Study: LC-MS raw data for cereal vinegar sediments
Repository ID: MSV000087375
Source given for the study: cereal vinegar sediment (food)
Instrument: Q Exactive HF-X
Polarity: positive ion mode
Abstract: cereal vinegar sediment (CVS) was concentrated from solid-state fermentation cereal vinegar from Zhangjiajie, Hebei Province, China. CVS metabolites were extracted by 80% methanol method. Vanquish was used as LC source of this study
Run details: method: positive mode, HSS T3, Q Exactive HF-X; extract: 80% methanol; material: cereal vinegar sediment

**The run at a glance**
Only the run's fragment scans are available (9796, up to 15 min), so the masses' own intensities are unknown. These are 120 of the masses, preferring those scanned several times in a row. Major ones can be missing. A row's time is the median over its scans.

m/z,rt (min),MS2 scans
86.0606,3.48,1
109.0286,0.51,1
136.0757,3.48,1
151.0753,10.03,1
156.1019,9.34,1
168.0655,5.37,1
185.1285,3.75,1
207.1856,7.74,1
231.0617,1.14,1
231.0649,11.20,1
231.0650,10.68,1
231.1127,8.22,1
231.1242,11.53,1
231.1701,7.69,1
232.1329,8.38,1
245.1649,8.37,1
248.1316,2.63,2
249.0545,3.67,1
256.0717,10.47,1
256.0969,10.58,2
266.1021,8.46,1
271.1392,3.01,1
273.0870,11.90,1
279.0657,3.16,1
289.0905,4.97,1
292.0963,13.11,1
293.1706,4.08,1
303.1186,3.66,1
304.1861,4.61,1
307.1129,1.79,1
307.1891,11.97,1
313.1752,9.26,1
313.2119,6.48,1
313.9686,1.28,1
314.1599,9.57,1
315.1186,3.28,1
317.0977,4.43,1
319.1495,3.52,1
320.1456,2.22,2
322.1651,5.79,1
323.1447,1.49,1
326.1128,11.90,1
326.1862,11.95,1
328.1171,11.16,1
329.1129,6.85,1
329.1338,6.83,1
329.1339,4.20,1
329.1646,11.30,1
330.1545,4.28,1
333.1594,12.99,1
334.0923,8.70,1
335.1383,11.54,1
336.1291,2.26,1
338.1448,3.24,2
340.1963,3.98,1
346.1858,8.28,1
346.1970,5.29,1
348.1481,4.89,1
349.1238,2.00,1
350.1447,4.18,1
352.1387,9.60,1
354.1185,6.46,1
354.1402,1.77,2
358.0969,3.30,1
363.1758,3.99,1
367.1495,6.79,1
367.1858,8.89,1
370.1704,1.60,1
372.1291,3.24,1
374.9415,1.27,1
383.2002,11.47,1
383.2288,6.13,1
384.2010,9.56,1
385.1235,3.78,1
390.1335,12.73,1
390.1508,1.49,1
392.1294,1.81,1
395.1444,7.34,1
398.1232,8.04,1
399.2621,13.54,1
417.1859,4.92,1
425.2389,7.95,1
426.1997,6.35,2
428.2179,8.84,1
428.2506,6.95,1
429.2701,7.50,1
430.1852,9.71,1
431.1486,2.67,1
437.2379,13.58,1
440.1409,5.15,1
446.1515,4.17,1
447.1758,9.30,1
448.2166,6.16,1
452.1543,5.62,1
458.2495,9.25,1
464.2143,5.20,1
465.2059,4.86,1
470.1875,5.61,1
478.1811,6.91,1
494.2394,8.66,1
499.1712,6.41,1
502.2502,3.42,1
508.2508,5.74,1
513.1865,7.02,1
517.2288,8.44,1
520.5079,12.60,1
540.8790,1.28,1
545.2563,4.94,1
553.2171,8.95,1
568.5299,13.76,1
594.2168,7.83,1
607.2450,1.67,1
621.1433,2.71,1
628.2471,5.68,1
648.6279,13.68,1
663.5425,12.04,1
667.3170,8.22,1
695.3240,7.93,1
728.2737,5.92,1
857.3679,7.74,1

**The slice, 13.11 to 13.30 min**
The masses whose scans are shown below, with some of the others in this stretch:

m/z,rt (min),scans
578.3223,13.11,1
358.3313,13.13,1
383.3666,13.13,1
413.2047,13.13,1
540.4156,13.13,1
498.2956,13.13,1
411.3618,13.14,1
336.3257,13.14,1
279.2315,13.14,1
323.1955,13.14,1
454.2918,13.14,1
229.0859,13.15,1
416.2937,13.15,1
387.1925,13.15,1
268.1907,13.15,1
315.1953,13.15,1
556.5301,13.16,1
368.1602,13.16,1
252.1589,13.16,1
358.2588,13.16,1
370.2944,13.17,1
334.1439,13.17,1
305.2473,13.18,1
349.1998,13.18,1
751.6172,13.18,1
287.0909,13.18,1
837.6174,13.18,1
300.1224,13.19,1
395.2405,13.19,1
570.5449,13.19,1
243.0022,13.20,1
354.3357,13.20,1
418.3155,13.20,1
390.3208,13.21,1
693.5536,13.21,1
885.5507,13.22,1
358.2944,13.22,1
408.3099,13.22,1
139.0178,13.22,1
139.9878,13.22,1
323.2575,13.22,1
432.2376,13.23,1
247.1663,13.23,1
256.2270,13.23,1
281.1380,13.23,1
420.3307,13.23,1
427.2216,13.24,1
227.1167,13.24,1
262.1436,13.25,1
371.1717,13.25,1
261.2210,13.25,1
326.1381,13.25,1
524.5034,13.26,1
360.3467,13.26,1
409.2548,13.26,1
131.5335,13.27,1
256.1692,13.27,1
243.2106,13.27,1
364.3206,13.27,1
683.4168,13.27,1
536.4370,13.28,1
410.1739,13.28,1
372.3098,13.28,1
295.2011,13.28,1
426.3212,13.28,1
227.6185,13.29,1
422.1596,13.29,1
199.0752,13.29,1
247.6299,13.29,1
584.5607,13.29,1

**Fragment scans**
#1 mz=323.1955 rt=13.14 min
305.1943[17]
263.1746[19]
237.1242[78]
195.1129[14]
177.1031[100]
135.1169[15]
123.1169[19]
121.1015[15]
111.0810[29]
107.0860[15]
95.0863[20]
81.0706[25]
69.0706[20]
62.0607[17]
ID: Ion formula probably C17H27N2O4+. This ion alone may not settle the call. Estimated probability 0.65.
Assigned peaks: 62.0607: C2H8NO+; 69.0706: C5H9+; 81.0706: C6H9+; 95.0863: C7H11+; 107.0860: C8H11+; 111.0810: C7H11O+; 121.1015: C9H13+; 123.1169: C9H15+; 135.1169: C10H15+; 177.1031: C10H13N2O+; 195.1129: C10H15N2O2+; 237.1242: C12H17N2O3+ (C5H10O lost)

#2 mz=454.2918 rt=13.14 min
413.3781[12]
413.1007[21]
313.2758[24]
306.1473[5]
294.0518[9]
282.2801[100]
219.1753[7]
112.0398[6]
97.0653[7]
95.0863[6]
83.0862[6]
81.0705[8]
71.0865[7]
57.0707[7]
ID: Probably LPE 16:0, C21H44NO7P, as [M+H]+. Estimated probability 0.74.
Assigned peaks: 57.0707: C4H9+; 71.0865: C5H11+; 81.0705: C6H9+; 83.0862: C6H11+; 95.0863: C7H11+; 97.0653: C6H9O+; 112.0398: C5H6NO2+; 219.1753: C15H23O+; 282.2801: C18H36NO+; 313.2758: C19H37O3+

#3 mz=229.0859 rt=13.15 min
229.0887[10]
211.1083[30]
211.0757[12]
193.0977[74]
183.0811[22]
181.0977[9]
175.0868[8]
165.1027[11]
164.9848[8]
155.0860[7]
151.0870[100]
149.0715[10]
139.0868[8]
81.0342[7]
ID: Ion formula probably C14H13O3+.

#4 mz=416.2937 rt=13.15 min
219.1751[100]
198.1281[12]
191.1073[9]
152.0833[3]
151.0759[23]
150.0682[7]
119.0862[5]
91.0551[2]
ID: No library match. Formula candidates: C21H42N3O3S+ 0.13.

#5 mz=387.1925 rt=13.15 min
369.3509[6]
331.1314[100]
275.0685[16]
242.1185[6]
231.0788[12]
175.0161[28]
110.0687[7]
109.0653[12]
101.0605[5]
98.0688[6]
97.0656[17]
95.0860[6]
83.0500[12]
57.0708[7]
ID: Ion formula probably C21H27N2O5+. This scan alone may not settle the call. Estimated probability 0.68.
Assigned peaks: 57.0708: C4H9+; 83.0500: C5H7O+; 95.0860: C7H11+; 97.0656: C6H9O+; 101.0605: C5H9O2+; 109.0653: C7H9O+; 242.1185: C15H16NO2+; 275.0685: C13H11N2O5+; 331.1314: C17H19N2O5+ (C4H8 lost)

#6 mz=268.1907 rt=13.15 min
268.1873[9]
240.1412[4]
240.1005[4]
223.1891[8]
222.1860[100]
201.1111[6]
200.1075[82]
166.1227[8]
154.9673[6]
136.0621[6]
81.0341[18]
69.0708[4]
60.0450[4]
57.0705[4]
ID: Ion C15H26NO3+, likely [M+H]+ of C15H25NO3; structure open. Estimated probability 0.81.
Assigned peaks: 60.0450: C2H6NO+; 69.0708: C5H9+; 81.0341: C5H5O+; 166.1227: C10H16NO+; 222.1860: C14H24NO+ (CH2O2 lost)

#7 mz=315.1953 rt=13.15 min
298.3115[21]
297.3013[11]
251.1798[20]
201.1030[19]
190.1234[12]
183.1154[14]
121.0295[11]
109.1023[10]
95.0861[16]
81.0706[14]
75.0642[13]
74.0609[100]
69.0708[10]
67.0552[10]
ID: The ion is C20H27O3+. Some main peaks are unassigned, so the spectrum may be mixed.

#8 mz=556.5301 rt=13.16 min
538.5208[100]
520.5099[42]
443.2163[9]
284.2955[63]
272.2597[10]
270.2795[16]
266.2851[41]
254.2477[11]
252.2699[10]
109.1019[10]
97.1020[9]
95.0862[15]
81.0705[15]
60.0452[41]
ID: Probably Cer 34:0;O3, C34H69NO4, as [M+H]+. Estimated probability 0.89.
Assigned peaks: 60.0452: C2H6NO+; 81.0705: C6H9+; 95.0862: C7H11+; 97.1020: C7H13+; 109.1019: C8H13+; 252.2699: C17H34N+; 266.2851: C18H36N+; 270.2795: C17H36NO+; 272.2597: C16H34NO2+; 284.2955: C18H38NO+; 520.5099: C34H66NO2+ (2 H2O lost); 538.5208: C34H68NO3+ (H2O lost)

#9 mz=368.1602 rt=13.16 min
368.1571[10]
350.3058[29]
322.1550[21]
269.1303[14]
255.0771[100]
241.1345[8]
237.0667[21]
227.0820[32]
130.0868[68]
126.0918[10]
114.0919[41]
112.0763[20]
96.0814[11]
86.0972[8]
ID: Ion C20H22N3O4+, likely [M+H]+ of C20H21N3O4; structure open. Estimated probability 0.86.
Assigned peaks: 86.0972: C5H12N+; 96.0814: C6H10N+; 112.0763: C6H10NO+; 114.0919: C6H12NO+; 126.0918: C7H12NO+; 130.0868: C6H12NO2+; 227.0820: C13H11N2O2+; 237.0667: C14H9N2O2+; 241.1345: C15H17N2O+; 255.0771: C14H11N2O3+; 269.1303: C16H17N2O2+ (C4H5NO2 lost)

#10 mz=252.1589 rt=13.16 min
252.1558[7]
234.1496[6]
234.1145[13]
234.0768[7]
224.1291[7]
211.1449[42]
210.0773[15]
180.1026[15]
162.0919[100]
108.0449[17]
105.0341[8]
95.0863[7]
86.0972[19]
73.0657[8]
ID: Ion C14H22NO3+, likely [M+H]+ of C14H21NO3; structure open. Estimated probability 0.78.
Structure candidates for C14H21NO3 [M+H]+, most likely first: Fusaricate I, CCCCc1ccc(C(=O)OC(C)C(C)O)nc1 (10%); other (90%)
Assigned peaks: 73.0657: C4H9O+; 86.0972: C5H12N+; 95.0863: C7H11+; 105.0341: C7H5O+; 108.0449: C6H6NO+; 162.0919: C10H12NO+ (C4H10O2 lost); 180.1026: C10H14NO2+ (C4H8O lost); 224.1291: C12H18NO3+ (C2H4 lost); 234.1496: C14H20NO2+ (H2O lost)

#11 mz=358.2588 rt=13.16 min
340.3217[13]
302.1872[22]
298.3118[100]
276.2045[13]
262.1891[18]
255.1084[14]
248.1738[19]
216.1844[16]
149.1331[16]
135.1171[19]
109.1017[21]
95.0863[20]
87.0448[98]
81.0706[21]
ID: Ion formula probably C19H36NO5+.

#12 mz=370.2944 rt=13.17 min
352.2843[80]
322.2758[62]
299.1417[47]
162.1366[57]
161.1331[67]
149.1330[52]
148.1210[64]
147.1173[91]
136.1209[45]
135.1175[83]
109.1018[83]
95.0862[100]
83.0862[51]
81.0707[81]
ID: The ion is C21H40NO4+. Estimated probability 0.98.
Assigned peaks: 81.0707: C6H9+; 83.0862: C6H11+; 95.0862: C7H11+; 109.1018: C8H13+; 135.1175: C10H15+; 147.1173: C11H15+; 149.1330: C11H17+; 161.1331: C12H17+; 322.2758: C20H36NO2+ (CH4O2 lost)

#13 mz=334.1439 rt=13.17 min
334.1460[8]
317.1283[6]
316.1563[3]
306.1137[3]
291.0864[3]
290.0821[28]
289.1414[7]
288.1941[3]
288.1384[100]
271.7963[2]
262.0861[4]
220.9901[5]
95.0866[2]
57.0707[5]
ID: Ion formula probably C21H20NO3+.

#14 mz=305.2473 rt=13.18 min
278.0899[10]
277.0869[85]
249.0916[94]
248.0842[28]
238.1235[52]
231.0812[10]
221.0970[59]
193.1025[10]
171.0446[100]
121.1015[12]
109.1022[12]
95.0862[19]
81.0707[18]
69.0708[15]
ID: The ion is C20H33O2+. This ion alone may not settle the call. Some main peaks are unassigned, so the spectrum may be mixed.

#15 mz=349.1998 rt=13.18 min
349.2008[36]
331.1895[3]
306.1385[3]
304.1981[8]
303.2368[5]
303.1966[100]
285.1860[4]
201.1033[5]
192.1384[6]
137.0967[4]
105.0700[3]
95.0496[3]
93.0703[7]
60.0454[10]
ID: Ion C20H29O5+, likely [M+H]+ of C20H28O5; structure open. Estimated probability 0.73.
Assigned peaks: 93.0703: C7H9+; 137.0967: C9H13O+; 285.1860: C19H25O2+ (CH2O2 + H2O lost); 303.1966: C19H27O3+ (CH2O2 lost); 349.2008: precursor

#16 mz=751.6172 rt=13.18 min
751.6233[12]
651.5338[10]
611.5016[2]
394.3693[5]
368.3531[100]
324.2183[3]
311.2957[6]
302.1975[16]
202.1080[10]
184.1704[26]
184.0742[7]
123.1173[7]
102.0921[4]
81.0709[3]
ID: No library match. Formula candidates: C44H83N2O7+ 0.09. Low-mass fragments fit 123.1173 C9H15+.

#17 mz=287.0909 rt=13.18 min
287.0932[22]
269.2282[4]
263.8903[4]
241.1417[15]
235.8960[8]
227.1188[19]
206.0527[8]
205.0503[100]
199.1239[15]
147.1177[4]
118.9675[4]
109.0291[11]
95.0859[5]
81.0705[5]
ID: Ion formula probably C16H15O5+. The call may need more than this one scan. Estimated probability 0.60.
Assigned peaks: 81.0705: C6H9+; 109.0291: C6H5O2+; 205.0503: C11H9O4+ (C5H6O lost); 287.0932: precursor

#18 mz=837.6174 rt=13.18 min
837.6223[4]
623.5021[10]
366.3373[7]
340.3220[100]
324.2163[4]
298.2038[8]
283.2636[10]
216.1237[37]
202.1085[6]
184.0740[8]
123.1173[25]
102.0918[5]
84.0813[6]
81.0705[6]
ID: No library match. Formula: undetermined. Low-mass fragments fit 123.1173 C9H15+, 84.0813 C5H10N+, 81.0705 C6H9+.

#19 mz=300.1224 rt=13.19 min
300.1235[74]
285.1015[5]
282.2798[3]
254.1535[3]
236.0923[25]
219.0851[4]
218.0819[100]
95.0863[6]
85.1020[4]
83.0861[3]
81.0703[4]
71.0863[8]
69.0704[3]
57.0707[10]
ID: Ion formula probably C17H18NO4+. The call may need more than this one scan. Estimated probability 0.66.
Assigned peaks: 57.0707: C4H9+; 71.0863: C5H11+; 81.0703: C6H9+; 95.0863: C7H11+; 218.0819: C12H12NO3+ (C5H6O lost); 236.0923: C12H14NO4+ (C5H4 lost); 300.1235: precursor

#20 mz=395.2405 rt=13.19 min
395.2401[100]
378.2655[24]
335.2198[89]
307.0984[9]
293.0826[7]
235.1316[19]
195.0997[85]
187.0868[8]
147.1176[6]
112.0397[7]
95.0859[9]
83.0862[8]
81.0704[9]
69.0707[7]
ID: Ion C20H36NaO6+, likely [M+Na]+ of C20H36O6; structure open. Estimated probability 0.82.
Assigned peaks: 69.0707: C5H9+; 81.0704: C6H9+; 83.0862: C6H11+; 95.0859: C7H11+; 147.1176: C11H15+; 195.0997: C9H16NaO3+; 235.1316: C12H20NaO3+; 335.2198: C18H32NaO4+ (C2H4O2 lost); 395.2401: precursor

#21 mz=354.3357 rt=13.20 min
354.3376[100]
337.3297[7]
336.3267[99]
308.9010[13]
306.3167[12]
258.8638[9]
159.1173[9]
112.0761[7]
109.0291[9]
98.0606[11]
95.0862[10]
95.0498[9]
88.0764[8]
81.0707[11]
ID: Ion formula probably C22H44NO2+. Estimated probability 0.79.
Assigned peaks: 81.0707: C6H9+; 88.0764: C4H10NO+; 95.0498: C6H7O+; 95.0862: C7H11+; 98.0606: C5H8NO+; 112.0761: C6H10NO+; 159.1173: C12H15+; 306.3167: C21H40N+ (CH4O2 lost); 336.3267: C22H42NO+ (H2O lost); 354.3376: precursor

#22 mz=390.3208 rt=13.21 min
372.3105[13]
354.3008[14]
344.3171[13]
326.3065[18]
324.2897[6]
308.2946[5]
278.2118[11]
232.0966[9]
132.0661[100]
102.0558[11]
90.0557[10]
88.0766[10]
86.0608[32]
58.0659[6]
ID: Ion C21H44NO5+, likely [M+H]+ of C21H43NO5; structure open. Estimated probability 0.97.
Structure candidates for C21H43NO5 [M+H]+, most likely first: CCCCCCCCCCCCCCC(O)C(O)C(CO)NC(C)C(=O)O (in silico) (18%); other (82%)
Assigned peaks: 58.0659: C3H8N+; 86.0608: C4H8NO+; 88.0766: C4H10NO+; 90.0557: C3H8NO2+; 102.0558: C4H8NO2+; 132.0661: C5H10NO3+; 326.3065: C20H40NO2+ (CH2O2 + H2O lost); 344.3171: C20H42NO3+ (CH2O2 lost); 354.3008: C21H40NO3+ (2 H2O lost)

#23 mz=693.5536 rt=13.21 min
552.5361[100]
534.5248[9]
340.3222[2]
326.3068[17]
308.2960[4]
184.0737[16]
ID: The ion is C37H78N2O7P+. Estimated probability 0.97.
Assigned peaks: 184.0737: C5H15NO4P+; 326.3068: C20H40NO2+; 534.5248: C35H68NO2+; 552.5361: C35H70NO3+

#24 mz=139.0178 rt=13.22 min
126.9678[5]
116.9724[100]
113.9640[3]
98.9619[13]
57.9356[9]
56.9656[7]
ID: Likely inorganic or metal-containing ion. Estimated probability 0.80.

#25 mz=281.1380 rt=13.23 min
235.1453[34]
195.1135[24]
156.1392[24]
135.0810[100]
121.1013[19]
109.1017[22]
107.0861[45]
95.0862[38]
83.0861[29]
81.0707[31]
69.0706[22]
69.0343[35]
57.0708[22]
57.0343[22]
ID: The ion is C15H21O5+. Estimated probability 0.98.
Assigned peaks: 57.0343: C3H5O+; 57.0708: C4H9+; 69.0343: C4H5O+; 69.0706: C5H9+; 81.0707: C6H9+; 83.0861: C6H11+; 95.0862: C7H11+; 107.0861: C8H11+; 109.1017: C8H13+; 121.1013: C9H13+; 135.0810: C9H11O+

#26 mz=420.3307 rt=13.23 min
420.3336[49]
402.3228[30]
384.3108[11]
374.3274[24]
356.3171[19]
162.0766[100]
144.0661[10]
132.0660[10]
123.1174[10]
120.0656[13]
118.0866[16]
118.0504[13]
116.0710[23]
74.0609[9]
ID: Ion C22H46NO6+, likely [M+H]+ of C22H45NO6; structure open. Estimated probability 0.95.
Structure candidates for C22H45NO6 [M+H]+, most likely first: CCCCCCCCCCCCCCC(O)C(O)C(CO)NC(C(=O)O)C(C)O (in silico) (18%); other (82%)
Assigned peaks: 74.0609: C3H8NO+; 116.0710: C5H10NO2+; 118.0504: C4H8NO3+; 118.0866: C5H12NO2+; 120.0656: C4H10NO3+; 123.1174: C9H15+; 132.0660: C5H10NO3+; 144.0661: C6H10NO3+; 162.0766: C6H12NO4+; 356.3171: C21H42NO3+ (CH2O2 + H2O lost); 374.3274: C21H44NO4+ (CH2O2 lost); 402.3228: C22H44NO5+ (H2O lost); 420.3336: precursor

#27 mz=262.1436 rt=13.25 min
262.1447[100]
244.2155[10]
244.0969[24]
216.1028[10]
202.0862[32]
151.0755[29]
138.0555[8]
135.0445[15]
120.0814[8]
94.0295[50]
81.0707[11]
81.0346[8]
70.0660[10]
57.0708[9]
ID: The ion is C15H20NO3+. Estimated probability 0.95.
Assigned peaks: 57.0708: C4H9+; 70.0660: C4H8N+; 81.0346: C5H5O+; 81.0707: C6H9+; 94.0295: C5H4NO+; 120.0814: C8H10N+; 135.0445: C8H7O2+; 138.0555: C7H8NO2+; 151.0755: C9H11O2+; 202.0862: C12H12NO2+ (C3H8O lost); 216.1028: C13H14NO2+ (C2H6O lost); 262.1447: precursor

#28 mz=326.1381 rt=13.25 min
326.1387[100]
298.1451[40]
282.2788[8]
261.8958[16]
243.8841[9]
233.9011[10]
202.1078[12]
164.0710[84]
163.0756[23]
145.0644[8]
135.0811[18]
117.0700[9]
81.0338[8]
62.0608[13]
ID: Ion formula probably C19H20NO4+. Estimated probability 0.72.
Assigned peaks: 62.0608: C2H8NO+; 81.0338: C5H5O+; 117.0700: C9H9+; 135.0811: C9H11O+; 163.0756: C10H11O2+; 164.0710: C9H10NO2+; 298.1451: C18H20NO3+ (CO lost); 326.1387: precursor

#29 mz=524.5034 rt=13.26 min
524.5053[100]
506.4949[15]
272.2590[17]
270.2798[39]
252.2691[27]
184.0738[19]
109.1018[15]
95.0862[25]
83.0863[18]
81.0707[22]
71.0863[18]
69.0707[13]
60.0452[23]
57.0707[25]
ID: Formula only (level 4): ion C33H66NO3+; adduct uncertain.
Assigned peaks: 57.0707: C4H9+; 60.0452: C2H6NO+; 69.0707: C5H9+; 71.0863: C5H11+; 81.0707: C6H9+; 83.0863: C6H11+; 95.0862: C7H11+; 109.1018: C8H13+; 252.2691: C17H34N+; 270.2798: C17H36NO+; 272.2590: C16H34NO2+; 506.4949: C33H64NO2+ (H2O lost); 524.5053: precursor

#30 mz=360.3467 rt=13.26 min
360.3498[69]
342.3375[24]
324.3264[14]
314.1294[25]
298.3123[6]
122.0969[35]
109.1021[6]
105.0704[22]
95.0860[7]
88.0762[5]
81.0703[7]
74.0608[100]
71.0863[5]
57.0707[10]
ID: The ion is C21H46NO3+. Estimated probability 0.90.
Assigned peaks: 57.0707: C4H9+; 71.0863: C5H11+; 74.0608: C3H8NO+; 81.0703: C6H9+; 88.0762: C4H10NO+; 95.0860: C7H11+; 105.0704: C8H9+; 109.1021: C8H13+; 122.0969: C8H12N+; 298.3123: C19H40NO+ (C2H6O2 lost); 324.3264: C21H42NO+ (2 H2O lost); 342.3375: C21H44NO2+ (H2O lost); 360.3498: precursor

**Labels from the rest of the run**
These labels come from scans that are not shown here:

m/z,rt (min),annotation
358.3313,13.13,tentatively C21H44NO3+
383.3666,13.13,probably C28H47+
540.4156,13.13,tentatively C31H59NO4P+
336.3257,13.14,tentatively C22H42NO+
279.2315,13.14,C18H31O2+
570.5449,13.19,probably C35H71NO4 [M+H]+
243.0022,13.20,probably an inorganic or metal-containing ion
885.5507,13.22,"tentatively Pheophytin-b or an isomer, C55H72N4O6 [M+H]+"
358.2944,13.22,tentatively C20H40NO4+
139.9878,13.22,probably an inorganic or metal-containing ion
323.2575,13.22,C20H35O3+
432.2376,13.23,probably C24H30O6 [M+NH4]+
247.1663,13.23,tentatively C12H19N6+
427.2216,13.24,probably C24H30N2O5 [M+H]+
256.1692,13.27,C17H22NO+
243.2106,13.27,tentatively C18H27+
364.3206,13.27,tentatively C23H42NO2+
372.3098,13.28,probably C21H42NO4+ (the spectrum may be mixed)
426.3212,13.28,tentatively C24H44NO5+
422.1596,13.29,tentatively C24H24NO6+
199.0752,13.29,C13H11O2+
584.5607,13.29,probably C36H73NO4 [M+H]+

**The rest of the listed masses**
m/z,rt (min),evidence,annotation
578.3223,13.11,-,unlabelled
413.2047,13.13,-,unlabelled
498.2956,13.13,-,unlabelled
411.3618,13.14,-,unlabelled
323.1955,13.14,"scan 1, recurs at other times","tentatively C17H27N2O4+ (perhaps background, or a peak's tail)"
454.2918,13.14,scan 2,"likely LPE 16:0, C21H44NO7P [M+H]+"
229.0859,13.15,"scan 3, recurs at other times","tentatively C14H13O3+ (perhaps background, or a peak's tail)"
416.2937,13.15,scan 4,unlabelled
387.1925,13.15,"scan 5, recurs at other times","tentatively C21H27N2O5+ (perhaps background, or a peak's tail)"
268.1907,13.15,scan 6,probably C15H25NO3 [M+H]+
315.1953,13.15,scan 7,probably C20H27O3+ (the spectrum may be mixed)
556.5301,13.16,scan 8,"likely Cer 34:0;O3, C34H69NO4 [M+H]+"
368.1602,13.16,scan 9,probably C20H21N3O4 [M+H]+
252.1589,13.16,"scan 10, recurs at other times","probably C14H21NO3 [M+H]+ (perhaps background, or a peak's tail)"
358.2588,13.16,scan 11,tentatively C19H36NO5+
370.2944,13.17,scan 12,C21H40NO4+
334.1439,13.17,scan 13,tentatively C21H20NO3+
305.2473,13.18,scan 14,probably C20H33O2+ (the spectrum may be mixed)
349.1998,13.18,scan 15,probably C20H28O5 [M+H]+
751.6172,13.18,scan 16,unlabelled
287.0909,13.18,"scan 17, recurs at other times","tentatively C16H15O5+ (perhaps background, or a peak's tail)"
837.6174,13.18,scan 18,unlabelled
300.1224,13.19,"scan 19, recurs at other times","tentatively C17H18NO4+ (perhaps background, or a peak's tail)"
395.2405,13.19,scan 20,probably C20H36O6 [M+Na]+
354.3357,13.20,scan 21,tentatively C22H44NO2+
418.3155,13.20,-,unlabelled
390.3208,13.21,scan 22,probably C21H43NO5 [M+H]+
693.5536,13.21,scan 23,C37H78N2O7P+
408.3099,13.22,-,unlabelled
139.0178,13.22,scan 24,probably an inorganic or metal-containing ion
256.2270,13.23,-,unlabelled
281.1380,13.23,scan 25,C15H21O5+
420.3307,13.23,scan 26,probably C22H45NO6 [M+H]+
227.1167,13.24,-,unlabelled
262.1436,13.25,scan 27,C15H20NO3+
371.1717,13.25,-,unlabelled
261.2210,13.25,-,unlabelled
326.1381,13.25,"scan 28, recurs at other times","tentatively C19H20NO4+ (perhaps background, or a peak's tail)"
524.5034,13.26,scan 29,C33H66NO3+
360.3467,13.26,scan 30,C21H46NO3+
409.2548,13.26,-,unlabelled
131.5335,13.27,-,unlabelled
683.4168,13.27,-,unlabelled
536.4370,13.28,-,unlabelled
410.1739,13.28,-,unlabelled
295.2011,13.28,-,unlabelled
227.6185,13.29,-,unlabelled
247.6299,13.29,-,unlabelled